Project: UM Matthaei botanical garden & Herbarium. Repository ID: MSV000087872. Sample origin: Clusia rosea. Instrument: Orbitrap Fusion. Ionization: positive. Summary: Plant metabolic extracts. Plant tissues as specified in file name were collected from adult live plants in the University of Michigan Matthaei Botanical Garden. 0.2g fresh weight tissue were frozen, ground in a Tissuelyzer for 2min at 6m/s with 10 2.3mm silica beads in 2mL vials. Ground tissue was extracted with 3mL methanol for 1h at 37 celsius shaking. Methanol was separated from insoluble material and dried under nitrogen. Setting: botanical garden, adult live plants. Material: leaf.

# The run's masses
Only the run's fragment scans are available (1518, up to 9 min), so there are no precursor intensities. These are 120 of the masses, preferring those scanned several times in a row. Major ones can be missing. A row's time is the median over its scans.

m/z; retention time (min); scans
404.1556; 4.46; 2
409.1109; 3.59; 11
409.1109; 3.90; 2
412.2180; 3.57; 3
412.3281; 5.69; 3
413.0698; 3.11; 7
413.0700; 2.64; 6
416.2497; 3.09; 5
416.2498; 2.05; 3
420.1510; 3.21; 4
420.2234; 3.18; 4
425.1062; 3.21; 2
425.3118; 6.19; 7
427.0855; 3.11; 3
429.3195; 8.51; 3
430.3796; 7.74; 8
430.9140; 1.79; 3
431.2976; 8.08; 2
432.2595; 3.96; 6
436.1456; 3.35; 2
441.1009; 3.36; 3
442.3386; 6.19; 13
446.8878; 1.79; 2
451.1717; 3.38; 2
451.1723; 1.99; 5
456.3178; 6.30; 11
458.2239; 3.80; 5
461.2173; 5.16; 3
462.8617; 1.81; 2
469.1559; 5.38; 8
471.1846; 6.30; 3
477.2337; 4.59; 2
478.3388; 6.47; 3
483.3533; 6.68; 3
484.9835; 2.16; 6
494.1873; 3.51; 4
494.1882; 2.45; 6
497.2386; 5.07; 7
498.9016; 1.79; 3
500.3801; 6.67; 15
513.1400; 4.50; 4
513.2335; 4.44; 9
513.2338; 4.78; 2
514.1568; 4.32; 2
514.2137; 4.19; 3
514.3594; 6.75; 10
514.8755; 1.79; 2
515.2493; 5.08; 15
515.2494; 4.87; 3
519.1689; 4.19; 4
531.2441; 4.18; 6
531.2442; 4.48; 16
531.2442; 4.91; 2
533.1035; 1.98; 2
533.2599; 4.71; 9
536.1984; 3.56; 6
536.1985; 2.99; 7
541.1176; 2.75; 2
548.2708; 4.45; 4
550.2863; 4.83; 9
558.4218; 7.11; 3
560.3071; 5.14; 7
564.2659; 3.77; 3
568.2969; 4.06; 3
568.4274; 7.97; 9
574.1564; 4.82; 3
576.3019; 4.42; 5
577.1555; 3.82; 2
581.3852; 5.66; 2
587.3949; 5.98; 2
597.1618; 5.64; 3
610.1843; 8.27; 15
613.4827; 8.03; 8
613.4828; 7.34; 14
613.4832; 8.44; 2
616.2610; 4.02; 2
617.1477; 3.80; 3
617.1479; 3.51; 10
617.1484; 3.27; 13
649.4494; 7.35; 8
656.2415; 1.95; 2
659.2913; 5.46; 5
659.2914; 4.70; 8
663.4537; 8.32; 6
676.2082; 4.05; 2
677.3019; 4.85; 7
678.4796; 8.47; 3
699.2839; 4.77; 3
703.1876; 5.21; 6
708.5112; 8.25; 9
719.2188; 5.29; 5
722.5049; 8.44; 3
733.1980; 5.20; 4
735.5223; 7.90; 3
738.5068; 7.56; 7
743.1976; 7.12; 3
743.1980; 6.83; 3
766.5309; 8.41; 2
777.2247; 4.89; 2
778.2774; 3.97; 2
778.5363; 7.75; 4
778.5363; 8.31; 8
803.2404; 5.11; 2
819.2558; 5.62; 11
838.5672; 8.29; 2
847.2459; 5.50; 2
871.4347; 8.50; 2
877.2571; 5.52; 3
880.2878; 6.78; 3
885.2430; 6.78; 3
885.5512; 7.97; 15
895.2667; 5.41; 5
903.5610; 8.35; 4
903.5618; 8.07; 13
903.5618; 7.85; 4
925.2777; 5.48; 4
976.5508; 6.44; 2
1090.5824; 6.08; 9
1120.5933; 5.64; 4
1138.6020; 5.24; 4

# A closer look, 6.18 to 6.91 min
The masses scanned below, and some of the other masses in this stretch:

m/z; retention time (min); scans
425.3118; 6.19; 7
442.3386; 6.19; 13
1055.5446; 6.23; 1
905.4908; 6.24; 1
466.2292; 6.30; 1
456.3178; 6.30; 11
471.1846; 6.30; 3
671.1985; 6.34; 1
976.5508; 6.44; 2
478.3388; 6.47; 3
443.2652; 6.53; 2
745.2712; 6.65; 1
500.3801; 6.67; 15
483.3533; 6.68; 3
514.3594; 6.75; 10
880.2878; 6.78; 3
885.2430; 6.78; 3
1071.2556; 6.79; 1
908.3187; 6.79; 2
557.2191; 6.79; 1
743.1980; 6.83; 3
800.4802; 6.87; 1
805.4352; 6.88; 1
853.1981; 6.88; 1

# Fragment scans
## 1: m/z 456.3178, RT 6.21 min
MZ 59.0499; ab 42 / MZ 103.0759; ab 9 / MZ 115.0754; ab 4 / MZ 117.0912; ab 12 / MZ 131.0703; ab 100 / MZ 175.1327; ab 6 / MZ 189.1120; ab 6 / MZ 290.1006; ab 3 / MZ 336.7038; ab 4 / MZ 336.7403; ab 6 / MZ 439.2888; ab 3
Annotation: Likely formula C21H42O9 ([M+NH4]+, ion C21H46NO9+). Class: Organooxygen compounds.
Chance of each structure for C21H42O9 [M+NH4]+: CC(O)COC(C)COC(C)COC(C)COC(C)COC(C)COC(C)C(=O)O (in silico), p=0.15; CC(O)COC(C)COC(C)COC(C)COC(C)COC(C)COCCC(=O)O, p=0.05; something else, p=0.80
Fragment ions: m/z 59.0499 C3H7O+; m/z 103.0759 C5H11O2+; m/z 115.0754 C6H11O2+; m/z 117.0912 C6H13O2+; m/z 131.0703 C6H11O3+; m/z 175.1327 C9H19O3+; m/z 189.1120 C9H17O4+

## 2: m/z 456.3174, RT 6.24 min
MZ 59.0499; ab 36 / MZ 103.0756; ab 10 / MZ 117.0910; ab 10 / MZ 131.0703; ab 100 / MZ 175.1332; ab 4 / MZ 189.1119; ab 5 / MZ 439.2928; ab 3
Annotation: Likely formula C21H42O9 ([M+NH4]+, ion C21H46NO9+).
Chance of each structure for C21H42O9 [M+NH4]+: CC(O)COC(C)COC(C)COC(C)COC(C)COC(C)COC(C)C(=O)O (in silico), p=0.15; CC(O)COC(C)COC(C)COC(C)COC(C)COC(C)COCCC(=O)O, p=0.05; something else, p=0.80
Fragment ions: m/z 59.0499 C3H7O+; m/z 103.0756 C5H11O2+; m/z 117.0910 C6H13O2+; m/z 131.0703 C6H11O3+; m/z 189.1119 C9H17O4+

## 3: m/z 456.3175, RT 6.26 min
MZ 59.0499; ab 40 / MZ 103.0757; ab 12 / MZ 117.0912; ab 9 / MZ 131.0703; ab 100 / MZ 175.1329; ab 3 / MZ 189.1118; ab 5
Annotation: Likely formula C21H42O9 ([M+NH4]+, ion C21H46NO9+).
Chance of each structure for C21H42O9 [M+NH4]+: CC(O)COC(C)COC(C)COC(C)COC(C)COC(C)COC(C)C(=O)O (in silico), p=0.15; CC(O)COC(C)COC(C)COC(C)COC(C)COC(C)COCCC(=O)O, p=0.05; something else, p=0.80
Fragment ions: m/z 59.0499 C3H7O+; m/z 103.0757 C5H11O2+; m/z 117.0912 C6H13O2+; m/z 131.0703 C6H11O3+; m/z 189.1118 C9H17O4+

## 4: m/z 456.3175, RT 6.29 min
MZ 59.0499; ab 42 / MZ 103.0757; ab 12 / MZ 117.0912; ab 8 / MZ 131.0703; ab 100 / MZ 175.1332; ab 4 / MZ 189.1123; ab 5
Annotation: Likely formula C21H42O9 ([M+NH4]+, ion C21H46NO9+). Class: Organooxygen compounds.
Chance of each structure for C21H42O9 [M+NH4]+: CC(O)COC(C)COC(C)COC(C)COC(C)COC(C)COC(C)C(=O)O (in silico), p=0.15; CC(O)COC(C)COC(C)COC(C)COC(C)COC(C)COCCC(=O)O, p=0.05; something else, p=0.80
Fragment ions: m/z 59.0499 C3H7O+; m/z 103.0757 C5H11O2+; m/z 117.0912 C6H13O2+; m/z 131.0703 C6H11O3+; m/z 175.1332 C9H19O3+; m/z 189.1123 C9H17O4+

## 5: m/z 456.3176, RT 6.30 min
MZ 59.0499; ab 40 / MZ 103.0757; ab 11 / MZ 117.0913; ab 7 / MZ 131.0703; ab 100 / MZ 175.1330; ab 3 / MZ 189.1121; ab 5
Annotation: Likely formula C21H42O9 ([M+NH4]+, ion C21H46NO9+).
Chance of each structure for C21H42O9 [M+NH4]+: CC(O)COC(C)COC(C)COC(C)COC(C)COC(C)COC(C)C(=O)O (in silico), p=0.15; CC(O)COC(C)COC(C)COC(C)COC(C)COC(C)COCCC(=O)O, p=0.05; something else, p=0.80
Fragment ions: m/z 59.0499 C3H7O+; m/z 103.0757 C5H11O2+; m/z 117.0913 C6H13O2+; m/z 131.0703 C6H11O3+; m/z 189.1121 C9H17O4+

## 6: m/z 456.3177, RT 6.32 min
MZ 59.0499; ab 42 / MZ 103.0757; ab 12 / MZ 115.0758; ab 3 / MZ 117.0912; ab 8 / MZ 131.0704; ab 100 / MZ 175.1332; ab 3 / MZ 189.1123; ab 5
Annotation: Likely formula C21H42O9 ([M+NH4]+, ion C21H46NO9+).
Chance of each structure for C21H42O9 [M+NH4]+: CC(O)COC(C)COC(C)COC(C)COC(C)COC(C)COC(C)C(=O)O (in silico), p=0.15; CC(O)COC(C)COC(C)COC(C)COC(C)COC(C)COCCC(=O)O, p=0.05; something else, p=0.80
Fragment ions: m/z 59.0499 C3H7O+; m/z 103.0757 C5H11O2+; m/z 117.0912 C6H13O2+; m/z 131.0704 C6H11O3+; m/z 189.1123 C9H17O4+

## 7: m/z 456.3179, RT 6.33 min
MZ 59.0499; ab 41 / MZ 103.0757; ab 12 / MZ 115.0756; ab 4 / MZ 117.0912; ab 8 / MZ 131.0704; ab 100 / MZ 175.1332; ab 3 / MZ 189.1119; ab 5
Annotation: Likely formula C21H42O9 ([M+NH4]+, ion C21H46NO9+).
Chance of each structure for C21H42O9 [M+NH4]+: CC(O)COC(C)COC(C)COC(C)COC(C)COC(C)COC(C)C(=O)O (in silico), p=0.15; CC(O)COC(C)COC(C)COC(C)COC(C)COC(C)COCCC(=O)O, p=0.05; something else, p=0.80
Fragment ions: m/z 59.0499 C3H7O+; m/z 103.0757 C5H11O2+; m/z 117.0912 C6H13O2+; m/z 131.0704 C6H11O3+; m/z 189.1119 C9H17O4+

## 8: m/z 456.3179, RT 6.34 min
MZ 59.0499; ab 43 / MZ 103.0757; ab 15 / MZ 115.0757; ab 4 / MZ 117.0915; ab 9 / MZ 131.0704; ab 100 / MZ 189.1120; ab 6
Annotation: Likely formula C21H42O9 ([M+NH4]+, ion C21H46NO9+).
Chance of each structure for C21H42O9 [M+NH4]+: CC(O)COC(C)COC(C)COC(C)COC(C)COC(C)COC(C)C(=O)O (in silico), p=0.15; CC(O)COC(C)COC(C)COC(C)COC(C)COC(C)COCCC(=O)O, p=0.05; something else, p=0.80
Fragment ions: m/z 59.0499 C3H7O+; m/z 103.0757 C5H11O2+; m/z 117.0915 C6H13O2+; m/z 131.0704 C6H11O3+; m/z 189.1120 C9H17O4+

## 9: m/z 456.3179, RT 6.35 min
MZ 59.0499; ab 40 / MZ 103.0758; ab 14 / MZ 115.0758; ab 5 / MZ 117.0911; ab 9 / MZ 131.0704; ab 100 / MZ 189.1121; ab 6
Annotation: Likely formula C21H42O9 ([M+NH4]+, ion C21H46NO9+).
Chance of each structure for C21H42O9 [M+NH4]+: CC(O)COC(C)COC(C)COC(C)COC(C)COC(C)COC(C)C(=O)O (in silico), p=0.15; CC(O)COC(C)COC(C)COC(C)COC(C)COC(C)COCCC(=O)O, p=0.05; something else, p=0.80
Fragment ions: m/z 59.0499 C3H7O+; m/z 103.0758 C5H11O2+; m/z 115.0758 C6H11O2+; m/z 117.0911 C6H13O2+; m/z 131.0704 C6H11O3+; m/z 189.1121 C9H17O4+

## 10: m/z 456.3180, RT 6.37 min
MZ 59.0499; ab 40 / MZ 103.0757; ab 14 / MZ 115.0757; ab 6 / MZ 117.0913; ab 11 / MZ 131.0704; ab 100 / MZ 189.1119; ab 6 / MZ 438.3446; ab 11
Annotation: Likely formula C21H42O9 ([M+NH4]+, ion C21H46NO9+).
Chance of each structure for C21H42O9 [M+NH4]+: CC(O)COC(C)COC(C)COC(C)COC(C)COC(C)COC(C)C(=O)O (in silico), p=0.15; CC(O)COC(C)COC(C)COC(C)COC(C)COC(C)COCCC(=O)O, p=0.05; something else, p=0.80
Fragment ions: m/z 59.0499 C3H7O+; m/z 103.0757 C5H11O2+; m/z 115.0757 C6H11O2+; m/z 117.0913 C6H13O2+; m/z 131.0704 C6H11O3+; m/z 189.1119 C9H17O4+

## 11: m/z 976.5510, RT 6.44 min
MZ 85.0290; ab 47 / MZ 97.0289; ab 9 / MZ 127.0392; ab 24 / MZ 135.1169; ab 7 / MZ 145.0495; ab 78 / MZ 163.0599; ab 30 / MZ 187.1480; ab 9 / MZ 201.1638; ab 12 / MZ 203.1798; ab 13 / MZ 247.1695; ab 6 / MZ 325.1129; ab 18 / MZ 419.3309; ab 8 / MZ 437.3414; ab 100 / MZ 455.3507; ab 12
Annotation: Likely formula C48H78O19 ([M+NH4]+, ion C48H82NO19+). Class: Prenol lipids.
Fragment ions: m/z 85.0290 C4H5O2+; m/z 97.0289 C5H5O2+; m/z 135.1169 C10H15+; m/z 145.0495 C6H9O4+; m/z 163.0599 C6H11O5+; m/z 187.1480 C14H19+; m/z 201.1638 C15H21+; m/z 203.1798 C15H23+; m/z 247.1695 C16H23O2+; m/z 325.1129 C12H21O10+; m/z 419.3309 C30H43O+; m/z 437.3414 C30H45O2+; m/z 455.3507 C30H47O3+

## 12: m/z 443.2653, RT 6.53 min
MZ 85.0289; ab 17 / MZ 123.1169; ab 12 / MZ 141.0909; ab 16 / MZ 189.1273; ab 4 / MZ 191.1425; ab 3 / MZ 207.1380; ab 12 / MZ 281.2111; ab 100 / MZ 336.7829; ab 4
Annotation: Likely formula C23H38O8 ([M+H]+, ion C23H39O8+).
Fragment ions: m/z 85.0289 C4H5O2+; m/z 123.1169 C9H15+; m/z 141.0909 C8H13O2+; m/z 189.1273 C13H17O+; m/z 207.1380 C13H19O2+; m/z 281.2111 C17H29O3+

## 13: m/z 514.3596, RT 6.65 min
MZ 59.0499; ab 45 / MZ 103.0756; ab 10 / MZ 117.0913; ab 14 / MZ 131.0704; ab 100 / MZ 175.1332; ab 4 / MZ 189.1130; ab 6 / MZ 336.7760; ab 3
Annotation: Likely formula C24H48O10 ([M+NH4]+, ion C24H52NO10+).
Chance of each structure for C24H48O10 [M+NH4]+: CC(O)COC(C)COC(C)COC(C)COC(C)COC(C)COC(C)COC(C)C(=O)O (in silico), p=0.16; CC(O)COC(C)COC(C)COC(C)C(=O)OC(C)COC(C)COC(C)COC(C)CO, p=0.08; CC(O)COC(C)COC(C)COC(C)COC(C)COC(C)COC(C)COCCC(=O)O, p=0.04; something else, p=0.72
Fragment ions: m/z 59.0499 C3H7O+; m/z 103.0756 C5H11O2+; m/z 117.0913 C6H13O2+; m/z 131.0704 C6H11O3+; m/z 189.1130 C9H17O4+

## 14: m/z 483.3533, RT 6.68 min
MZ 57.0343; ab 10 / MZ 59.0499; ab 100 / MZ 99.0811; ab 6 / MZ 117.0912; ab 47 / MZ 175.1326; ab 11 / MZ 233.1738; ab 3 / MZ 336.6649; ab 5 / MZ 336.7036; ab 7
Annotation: C24H50O9, seen as [M+H]+. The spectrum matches PPG (8), CC(O)COC(C)COC(C)COC(C)COC(C)COC(C)COC(C)COC(C)CO (MSI level 2).
Fragment ions: m/z 57.0343 C3H5O+; m/z 59.0499 C3H7O+; m/z 99.0811 C6H11O+; m/z 117.0912 C6H13O2+; m/z 175.1326 C9H19O3+

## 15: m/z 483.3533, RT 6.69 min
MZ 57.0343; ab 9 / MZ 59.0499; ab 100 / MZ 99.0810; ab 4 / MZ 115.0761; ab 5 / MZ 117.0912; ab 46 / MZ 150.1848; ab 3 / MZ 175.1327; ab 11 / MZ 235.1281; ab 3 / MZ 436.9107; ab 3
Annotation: PPG (8), C24H50O9, [M+H]+, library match (level 2). SMILES CC(O)COC(C)COC(C)COC(C)COC(C)COC(C)COC(C)COC(C)CO.
Fragment ions: m/z 57.0343 C3H5O+; m/z 59.0499 C3H7O+; m/z 99.0810 C6H11O+; m/z 115.0761 C6H11O2+; m/z 117.0912 C6H13O2+; m/z 175.1327 C9H19O3+

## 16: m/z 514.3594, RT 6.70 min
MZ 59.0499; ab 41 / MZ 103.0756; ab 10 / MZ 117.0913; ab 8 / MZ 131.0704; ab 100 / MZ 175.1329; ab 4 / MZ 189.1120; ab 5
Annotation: Likely formula C24H48O10 ([M+NH4]+, ion C24H52NO10+).
Chance of each structure for C24H48O10 [M+NH4]+: CC(O)COC(C)COC(C)COC(C)COC(C)COC(C)COC(C)COC(C)C(=O)O (in silico), p=0.16; CC(O)COC(C)COC(C)COC(C)C(=O)OC(C)COC(C)COC(C)COC(C)CO, p=0.08; CC(O)COC(C)COC(C)COC(C)COC(C)COC(C)COC(C)COCCC(=O)O, p=0.04; something else, p=0.72
Fragment ions: m/z 59.0499 C3H7O+; m/z 103.0756 C5H11O2+; m/z 117.0913 C6H13O2+; m/z 131.0704 C6H11O3+; m/z 175.1329 C9H19O3+; m/z 189.1120 C9H17O4+

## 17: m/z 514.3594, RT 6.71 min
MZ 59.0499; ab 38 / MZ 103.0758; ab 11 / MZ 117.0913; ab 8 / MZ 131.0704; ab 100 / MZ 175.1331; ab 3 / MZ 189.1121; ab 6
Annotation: Likely formula C24H48O10 ([M+NH4]+, ion C24H52NO10+).
Chance of each structure for C24H48O10 [M+NH4]+: CC(O)COC(C)COC(C)COC(C)COC(C)COC(C)COC(C)COC(C)C(=O)O (in silico), p=0.16; CC(O)COC(C)COC(C)COC(C)C(=O)OC(C)COC(C)COC(C)COC(C)CO, p=0.08; CC(O)COC(C)COC(C)COC(C)COC(C)COC(C)COC(C)COCCC(=O)O, p=0.04; something else, p=0.72
Fragment ions: m/z 59.0499 C3H7O+; m/z 103.0758 C5H11O2+; m/z 117.0913 C6H13O2+; m/z 131.0704 C6H11O3+; m/z 189.1121 C9H17O4+

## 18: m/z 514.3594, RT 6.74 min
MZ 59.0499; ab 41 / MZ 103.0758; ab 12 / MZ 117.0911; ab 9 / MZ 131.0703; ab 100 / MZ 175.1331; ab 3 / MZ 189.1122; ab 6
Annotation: Likely formula C24H48O10 ([M+NH4]+, ion C24H52NO10+).
Chance of each structure for C24H48O10 [M+NH4]+: CC(O)COC(C)COC(C)COC(C)COC(C)COC(C)COC(C)COC(C)C(=O)O (in silico), p=0.16; CC(O)COC(C)COC(C)COC(C)C(=O)OC(C)COC(C)COC(C)COC(C)CO, p=0.08; CC(O)COC(C)COC(C)COC(C)COC(C)COC(C)COC(C)COCCC(=O)O, p=0.04; something else, p=0.72
Fragment ions: m/z 59.0499 C3H7O+; m/z 103.0758 C5H11O2+; m/z 117.0911 C6H13O2+; m/z 131.0703 C6H11O3+; m/z 189.1122 C9H17O4+

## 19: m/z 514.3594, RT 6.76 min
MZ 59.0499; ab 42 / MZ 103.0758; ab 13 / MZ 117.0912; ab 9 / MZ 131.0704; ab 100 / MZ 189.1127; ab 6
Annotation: Likely formula C24H48O10 ([M+NH4]+, ion C24H52NO10+).
Chance of each structure for C24H48O10 [M+NH4]+: CC(O)COC(C)COC(C)COC(C)COC(C)COC(C)COC(C)COC(C)C(=O)O (in silico), p=0.16; CC(O)COC(C)COC(C)COC(C)C(=O)OC(C)COC(C)COC(C)COC(C)CO, p=0.08; CC(O)COC(C)COC(C)COC(C)COC(C)COC(C)COC(C)COCCC(=O)O, p=0.04; something else, p=0.72
Fragment ions: m/z 59.0499 C3H7O+; m/z 103.0758 C5H11O2+; m/z 117.0912 C6H13O2+; m/z 131.0704 C6H11O3+; m/z 189.1127 C9H17O4+

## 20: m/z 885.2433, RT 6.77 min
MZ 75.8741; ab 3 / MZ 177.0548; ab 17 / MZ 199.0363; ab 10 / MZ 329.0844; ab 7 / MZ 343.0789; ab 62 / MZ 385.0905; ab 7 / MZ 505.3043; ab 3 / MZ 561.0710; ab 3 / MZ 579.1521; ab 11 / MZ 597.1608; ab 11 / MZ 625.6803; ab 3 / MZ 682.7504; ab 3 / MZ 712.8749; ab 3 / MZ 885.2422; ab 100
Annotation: [M+Na]+ of C40H46O21: COc1cc(C=CC(=O)OCC2OC(COC(C)=O)(OC3OC(COC(C)=O)C(OC(C)=O)C(O)C3OC(C)=O)C(OC(=O)C=Cc3ccc(O)c(OC)c3)C2O)ccc1O, or an isomer much like it. Class: Carboxylic acids and derivatives.
Chance of each structure for C40H46O21 [M+Na]+: COc1cc(C=CC(=O)OCC2OC(COC(C)=O)(OC3OC(COC(C)=O)C(OC(C)=O)C(O)C3OC(C)=O)C(OC(=O)C=Cc3ccc(O)c(OC)c3)C2O)ccc1O, p=0.17; COc1cc(C=CC(=O)OCC2OC(COC(C)=O)(OC3OC(COC(C)=O)C(O)C(OC(C)=O)C3OC(C)=O)C(OC(=O)C=Cc3ccc(O)c(OC)c3)C2O)ccc1O, p=0.10; COc1cc(C=CC(=O)OCC2OC(COC(C)=O)(OC3OC(COC(C)=O)C(OC(C)=O)C(OC(C)=O)C3O)C(OC(=O)C=Cc3ccc(O)c(OC)c3)C2O)ccc1O, p=0.06; COc1cc(C=CC(=O)OCC2OC(CO)(OC3OC(COC(C)=O)C(OC(C)=O)C(O)C3OC(C)=O)C(OC(=O)C=Cc3ccc(OC(C)=O)c(OC)c3)C2O)ccc1O (in silico), p=0.04; something else, p=0.63
Fragment ions: m/z 177.0548 C10H9O3+; m/z 199.0363 C10H8NaO3+; m/z 329.0844 C12H18NaO9+; m/z 343.0789 C16H16NaO7+; m/z 385.0905 C18H18NaO8+; m/z 885.2422 precursor

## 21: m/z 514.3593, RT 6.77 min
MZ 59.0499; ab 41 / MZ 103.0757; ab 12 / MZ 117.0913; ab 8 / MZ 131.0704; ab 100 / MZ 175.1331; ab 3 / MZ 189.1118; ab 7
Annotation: Likely formula C24H48O10 ([M+NH4]+, ion C24H52NO10+).
Chance of each structure for C24H48O10 [M+NH4]+: CC(O)COC(C)COC(C)COC(C)COC(C)COC(C)COC(C)COC(C)C(=O)O (in silico), p=0.16; CC(O)COC(C)COC(C)COC(C)C(=O)OC(C)COC(C)COC(C)COC(C)CO, p=0.08; CC(O)COC(C)COC(C)COC(C)COC(C)COC(C)COC(C)COCCC(=O)O, p=0.04; something else, p=0.72
Fragment ions: m/z 59.0499 C3H7O+; m/z 103.0757 C5H11O2+; m/z 117.0913 C6H13O2+; m/z 131.0704 C6H11O3+; m/z 189.1118 C9H17O4+

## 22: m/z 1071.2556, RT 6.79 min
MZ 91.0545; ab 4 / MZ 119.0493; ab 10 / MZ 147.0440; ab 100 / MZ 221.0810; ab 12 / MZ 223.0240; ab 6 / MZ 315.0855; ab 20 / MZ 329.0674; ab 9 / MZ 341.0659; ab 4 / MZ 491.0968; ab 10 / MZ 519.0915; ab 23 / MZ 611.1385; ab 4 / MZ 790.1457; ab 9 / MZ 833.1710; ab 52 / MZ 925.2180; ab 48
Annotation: Likely formula C27H24O11 ([2M+Na]+, ion C54H48NaO22+). This ion alone may not settle the call.
Fragment ions: m/z 91.0545 C7H7+; m/z 119.0493 C8H7O+; m/z 147.0440 C9H7O2+; m/z 221.0810 C12H13O4+; m/z 223.0240 C10H7O6+; m/z 315.0855 C17H15O6+

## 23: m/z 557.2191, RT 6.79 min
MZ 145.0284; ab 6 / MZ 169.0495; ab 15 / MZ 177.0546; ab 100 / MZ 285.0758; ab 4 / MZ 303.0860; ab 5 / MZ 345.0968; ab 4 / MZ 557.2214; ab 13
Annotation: [M+Na]+ of C24H38O13; best candidate, uncertain: CC(O)CC(=O)OC(C)CC(=O)OC(C)CC(=O)OC(C)CC(=O)OC(C)CC(=O)OC(C)CC(=O)O. A better scan would help confirm this.
Chance of each structure for C24H38O13 [M+Na]+: CC(O)CC(=O)OC(C)CC(=O)OC(C)CC(=O)OC(C)CC(=O)OC(C)CC(=O)OC(C)CC(=O)O, p=0.62; something else, p=0.38
Fragment ions: m/z 145.0284 C9H5O2+; m/z 169.0495 C8H9O4+; m/z 177.0546 C10H9O3+; m/z 303.0860 C16H15O6+; m/z 557.2214 precursor

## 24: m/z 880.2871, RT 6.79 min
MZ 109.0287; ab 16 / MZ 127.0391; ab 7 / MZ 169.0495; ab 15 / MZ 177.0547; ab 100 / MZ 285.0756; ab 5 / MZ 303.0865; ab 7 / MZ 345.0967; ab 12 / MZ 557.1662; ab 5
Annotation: Comes out with scan 20, and the two masses fit one molecule, C40H46O21, as [M+Na]+ there and [M+NH4]+ here. Going by this scan only: Tentatively COc1cc(C=CC(=O)OCC2OC(COC(C)=O)(OC3OC(COC(C)=O)C(O)C(OC(C)=O)C3OC(C)=O)C(OC(=O)C=Cc3ccc(O)c(OC)c3)C2O)ccc1O or a related isomer (C40H46O21, [M+NH4]+).
Fragment ions: m/z 109.0287 C6H5O2+; m/z 169.0495 C8H9O4+; m/z 177.0547 C10H9O3+; m/z 285.0756 C16H13O5+; m/z 303.0865 C16H15O6+; m/z 345.0967 C18H17O7+; m/z 557.1662 C28H29O12+

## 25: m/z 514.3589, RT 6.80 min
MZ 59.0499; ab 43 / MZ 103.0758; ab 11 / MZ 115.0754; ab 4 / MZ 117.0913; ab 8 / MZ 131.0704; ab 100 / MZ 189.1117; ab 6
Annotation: Likely formula C24H48O10 ([M+NH4]+, ion C24H52NO10+).
Chance of each structure for C24H48O10 [M+NH4]+: CC(O)COC(C)COC(C)COC(C)COC(C)COC(C)COC(C)COC(C)C(=O)O (in silico), p=0.16; CC(O)COC(C)COC(C)COC(C)C(=O)OC(C)COC(C)COC(C)COC(C)CO, p=0.08; CC(O)COC(C)COC(C)COC(C)COC(C)COC(C)COC(C)COCCC(=O)O, p=0.04; something else, p=0.72
Fragment ions: m/z 59.0499 C3H7O+; m/z 103.0758 C5H11O2+; m/z 117.0913 C6H13O2+; m/z 131.0704 C6H11O3+; m/z 189.1117 C9H17O4+

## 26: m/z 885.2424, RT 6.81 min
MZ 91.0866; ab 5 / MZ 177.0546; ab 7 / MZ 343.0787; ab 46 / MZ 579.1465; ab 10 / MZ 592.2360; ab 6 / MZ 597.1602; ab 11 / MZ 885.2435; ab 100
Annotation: [M+Na]+ of C40H46O21: COc1cc(C=CC(=O)OCC2OC(COC(C)=O)(OC3OC(COC(C)=O)C(OC(C)=O)C(O)C3OC(C)=O)C(OC(=O)C=Cc3ccc(O)c(OC)c3)C2O)ccc1O, or an isomer much like it.
Chance of each structure for C40H46O21 [M+Na]+: COc1cc(C=CC(=O)OCC2OC(COC(C)=O)(OC3OC(COC(C)=O)C(OC(C)=O)C(O)C3OC(C)=O)C(OC(=O)C=Cc3ccc(O)c(OC)c3)C2O)ccc1O, p=0.17; COc1cc(C=CC(=O)OCC2OC(COC(C)=O)(OC3OC(COC(C)=O)C(O)C(OC(C)=O)C3OC(C)=O)C(OC(=O)C=Cc3ccc(O)c(OC)c3)C2O)ccc1O, p=0.10; COc1cc(C=CC(=O)OCC2OC(COC(C)=O)(OC3OC(COC(C)=O)C(OC(C)=O)C(OC(C)=O)C3O)C(OC(=O)C=Cc3ccc(O)c(OC)c3)C2O)ccc1O, p=0.06; COc1cc(C=CC(=O)OCC2OC(CO)(OC3OC(COC(C)=O)C(OC(C)=O)C(O)C3OC(C)=O)C(OC(=O)C=Cc3ccc(OC(C)=O)c(OC)c3)C2O)ccc1O (in silico), p=0.04; something else, p=0.63
Fragment ions: m/z 177.0546 C10H9O3+; m/z 343.0787 C16H16NaO7+; m/z 579.1465 C28H28NaO12+; m/z 885.2435 precursor

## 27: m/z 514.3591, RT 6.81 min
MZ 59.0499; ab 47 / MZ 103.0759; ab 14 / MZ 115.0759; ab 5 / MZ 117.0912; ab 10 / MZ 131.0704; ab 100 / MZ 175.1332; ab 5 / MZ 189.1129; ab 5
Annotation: Likely formula C24H48O10 ([M+NH4]+, ion C24H52NO10+).
Chance of each structure for C24H48O10 [M+NH4]+: CC(O)COC(C)COC(C)COC(C)COC(C)COC(C)COC(C)COC(C)C(=O)O (in silico), p=0.16; CC(O)COC(C)COC(C)COC(C)C(=O)OC(C)COC(C)COC(C)COC(C)CO, p=0.08; CC(O)COC(C)COC(C)COC(C)COC(C)COC(C)COC(C)COCCC(=O)O, p=0.04; something else, p=0.72
Fragment ions: m/z 59.0499 C3H7O+; m/z 103.0759 C5H11O2+; m/z 115.0759 C6H11O2+; m/z 117.0912 C6H13O2+; m/z 131.0704 C6H11O3+; m/z 175.1332 C9H19O3+; m/z 189.1129 C9H17O4+

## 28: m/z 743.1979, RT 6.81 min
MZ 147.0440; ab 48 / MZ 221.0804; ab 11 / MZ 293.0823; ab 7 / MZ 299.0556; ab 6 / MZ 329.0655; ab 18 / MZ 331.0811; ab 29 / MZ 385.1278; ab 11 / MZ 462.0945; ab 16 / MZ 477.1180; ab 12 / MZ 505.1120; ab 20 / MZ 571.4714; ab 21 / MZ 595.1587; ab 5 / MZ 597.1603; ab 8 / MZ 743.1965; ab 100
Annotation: Likely formula C39H34O15 ([M+H]+, ion C39H35O15+).
Fragment ions: m/z 147.0440 C9H7O2+; m/z 221.0804 C12H13O4+; m/z 299.0556 C16H11O6+; m/z 329.0655 C17H13O7+; m/z 331.0811 C17H15O7+; m/z 385.1278 C21H21O7+; m/z 462.0945 C25H18O9+•; m/z 477.1180 C26H21O9+; m/z 505.1120 C27H21O10+; m/z 595.1587 C34H27O10+; m/z 597.1603 C30H29O13+; m/z 743.1965 precursor

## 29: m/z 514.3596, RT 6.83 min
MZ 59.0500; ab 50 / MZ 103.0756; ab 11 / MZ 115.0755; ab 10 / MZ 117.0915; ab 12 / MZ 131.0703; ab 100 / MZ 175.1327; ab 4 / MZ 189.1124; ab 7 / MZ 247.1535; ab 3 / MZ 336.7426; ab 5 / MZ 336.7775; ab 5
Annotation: Likely formula C24H48O10 ([M+NH4]+, ion C24H52NO10+).
Chance of each structure for C24H48O10 [M+NH4]+: CC(O)COC(C)COC(C)COC(C)COC(C)COC(C)COC(C)COC(C)C(=O)O (in silico), p=0.16; CC(O)COC(C)COC(C)COC(C)C(=O)OC(C)COC(C)COC(C)COC(C)CO, p=0.08; CC(O)COC(C)COC(C)COC(C)COC(C)COC(C)COC(C)COCCC(=O)O, p=0.04; something else, p=0.72
Fragment ions: m/z 59.0500 C3H7O+; m/z 103.0756 C5H11O2+; m/z 115.0755 C6H11O2+; m/z 117.0915 C6H13O2+; m/z 131.0703 C6H11O3+; m/z 175.1327 C9H19O3+; m/z 189.1124 C9H17O4+

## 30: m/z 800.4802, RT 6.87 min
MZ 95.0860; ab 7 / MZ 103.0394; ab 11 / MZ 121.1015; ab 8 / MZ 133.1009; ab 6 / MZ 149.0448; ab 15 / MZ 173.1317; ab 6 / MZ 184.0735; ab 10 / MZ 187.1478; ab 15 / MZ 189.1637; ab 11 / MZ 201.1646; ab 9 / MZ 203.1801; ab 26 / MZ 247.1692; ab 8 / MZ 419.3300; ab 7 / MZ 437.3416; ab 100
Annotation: Likely formula C41H66O14 ([M+NH4]+, ion C41H70NO14+).
Fragment ions: m/z 95.0860 C7H11+; m/z 103.0394 C4H7O3+; m/z 121.1015 C9H13+; m/z 133.1009 C10H13+; m/z 149.0448 C5H9O5+; m/z 173.1317 C13H17+; m/z 187.1478 C14H19+; m/z 189.1637 C14H21+; m/z 201.1646 C15H21+; m/z 203.1801 C15H23+; m/z 247.1692 C16H23O2+; m/z 419.3300 C30H43O+; m/z 437.3416 C30H45O2+

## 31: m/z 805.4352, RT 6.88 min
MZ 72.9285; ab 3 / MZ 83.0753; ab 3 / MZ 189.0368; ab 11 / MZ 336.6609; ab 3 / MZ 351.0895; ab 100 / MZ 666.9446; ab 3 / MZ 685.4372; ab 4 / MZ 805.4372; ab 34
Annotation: Appears at about the same time as scan 30, and together they fit one molecule, C41H66O14, as [M+NH4]+ there and [M+Na]+ here. So this ion is probably C41H66NaO14+.
Fragment ions: m/z 189.0368 C5H10NaO6+; m/z 351.0895 C11H20NaO11+; m/z 805.4372 precursor

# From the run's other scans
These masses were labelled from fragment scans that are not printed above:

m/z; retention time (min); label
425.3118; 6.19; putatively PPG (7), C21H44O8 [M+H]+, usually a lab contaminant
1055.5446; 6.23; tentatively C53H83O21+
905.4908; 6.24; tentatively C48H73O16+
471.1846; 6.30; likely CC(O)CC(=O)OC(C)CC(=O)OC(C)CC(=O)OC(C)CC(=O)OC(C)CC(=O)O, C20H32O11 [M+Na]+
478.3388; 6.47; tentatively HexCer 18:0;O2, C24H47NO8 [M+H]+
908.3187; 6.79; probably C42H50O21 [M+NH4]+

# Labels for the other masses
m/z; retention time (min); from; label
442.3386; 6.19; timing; probably [M+NH4]+ of the molecule that gives 425.3118 (putatively PPG (7)), usually a lab contaminant
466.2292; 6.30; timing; probably [M+NH4]+ of the molecule that gives 471.1846 (C20H32O11)
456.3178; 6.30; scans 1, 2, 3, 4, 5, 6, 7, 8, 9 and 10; probably C21H42O9 [M+NH4]+
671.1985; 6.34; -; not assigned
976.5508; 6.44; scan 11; probably C48H78O19 [M+NH4]+
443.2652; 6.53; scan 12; probably C23H38O8 [M+H]+
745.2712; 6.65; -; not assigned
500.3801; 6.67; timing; probably [M+NH4]+ of the molecule that gives 483.3533 (putatively PPG (8)), usually a lab contaminant
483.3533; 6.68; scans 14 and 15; putatively PPG (8), C24H50O9 [M+H]+, usually a lab contaminant
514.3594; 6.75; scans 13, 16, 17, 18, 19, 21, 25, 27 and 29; probably C24H48O10 [M+NH4]+
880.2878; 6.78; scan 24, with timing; tentatively COc1cc(C=CC(=O)OCC2OC(COC(C)=O)(OC3OC(COC(C)=O)C(O)C(OC(C)=O)C3OC(C)=O)C(OC(=O)C=Cc3ccc(O)c(OC)c3)C2O)ccc1O or an isomer, C40H46O21 [M+NH4]+, though it may just be [M+NH4]+ of the molecule that gives 885.2430 (C40H46O21)
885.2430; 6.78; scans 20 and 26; COc1cc(C=CC(=O)OCC2OC(COC(C)=O)(OC3OC(COC(C)=O)C(OC(C)=O)C(O)C3OC(C)=O)C(OC(=O)C=Cc3ccc(O)c(OC)c3)C2O)ccc1O or an isomer, C40H46O21 [M+Na]+
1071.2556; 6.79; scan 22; probably C27H24O11 [2M+Na]+
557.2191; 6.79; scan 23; tentatively CC(O)CC(=O)OC(C)CC(=O)OC(C)CC(=O)OC(C)CC(=O)OC(C)CC(=O)OC(C)CC(=O)O, C24H38O13 [M+Na]+, usually a lab contaminant
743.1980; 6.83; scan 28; probably C39H34O15 [M+H]+
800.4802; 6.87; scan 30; probably C41H66O14 [M+NH4]+
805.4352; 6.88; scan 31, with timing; probably [M+Na]+ of the molecule that gives 800.4802 (C41H66O14)
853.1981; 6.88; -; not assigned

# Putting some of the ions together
- At 6.19 min, 2 masses probably come from one molecule, putatively PPG (7) (C21H44O8), usually a lab contaminant: 425.3118 [M+H]+ and 442.3386 [M+NH4]+.
- At 6.30 min, 2 masses probably come from one molecule, likely CC(O)CC(=O)OC(C)CC(=O)OC(C)CC(=O)OC(C)CC(=O)OC(C)CC(=O)O (C20H32O11): 471.1846 [M+Na]+ and 466.2292 [M+NH4]+.
- At 6.68 min, 2 masses probably come from one molecule, putatively PPG (8) (C24H50O9), usually a lab contaminant: 483.3533 [M+H]+ and 500.3801 [M+NH4]+.
- At 6.87 min, 2 masses probably come from one molecule, C41H66O14: 800.4802 [M+NH4]+ and 805.4352 [M+Na]+.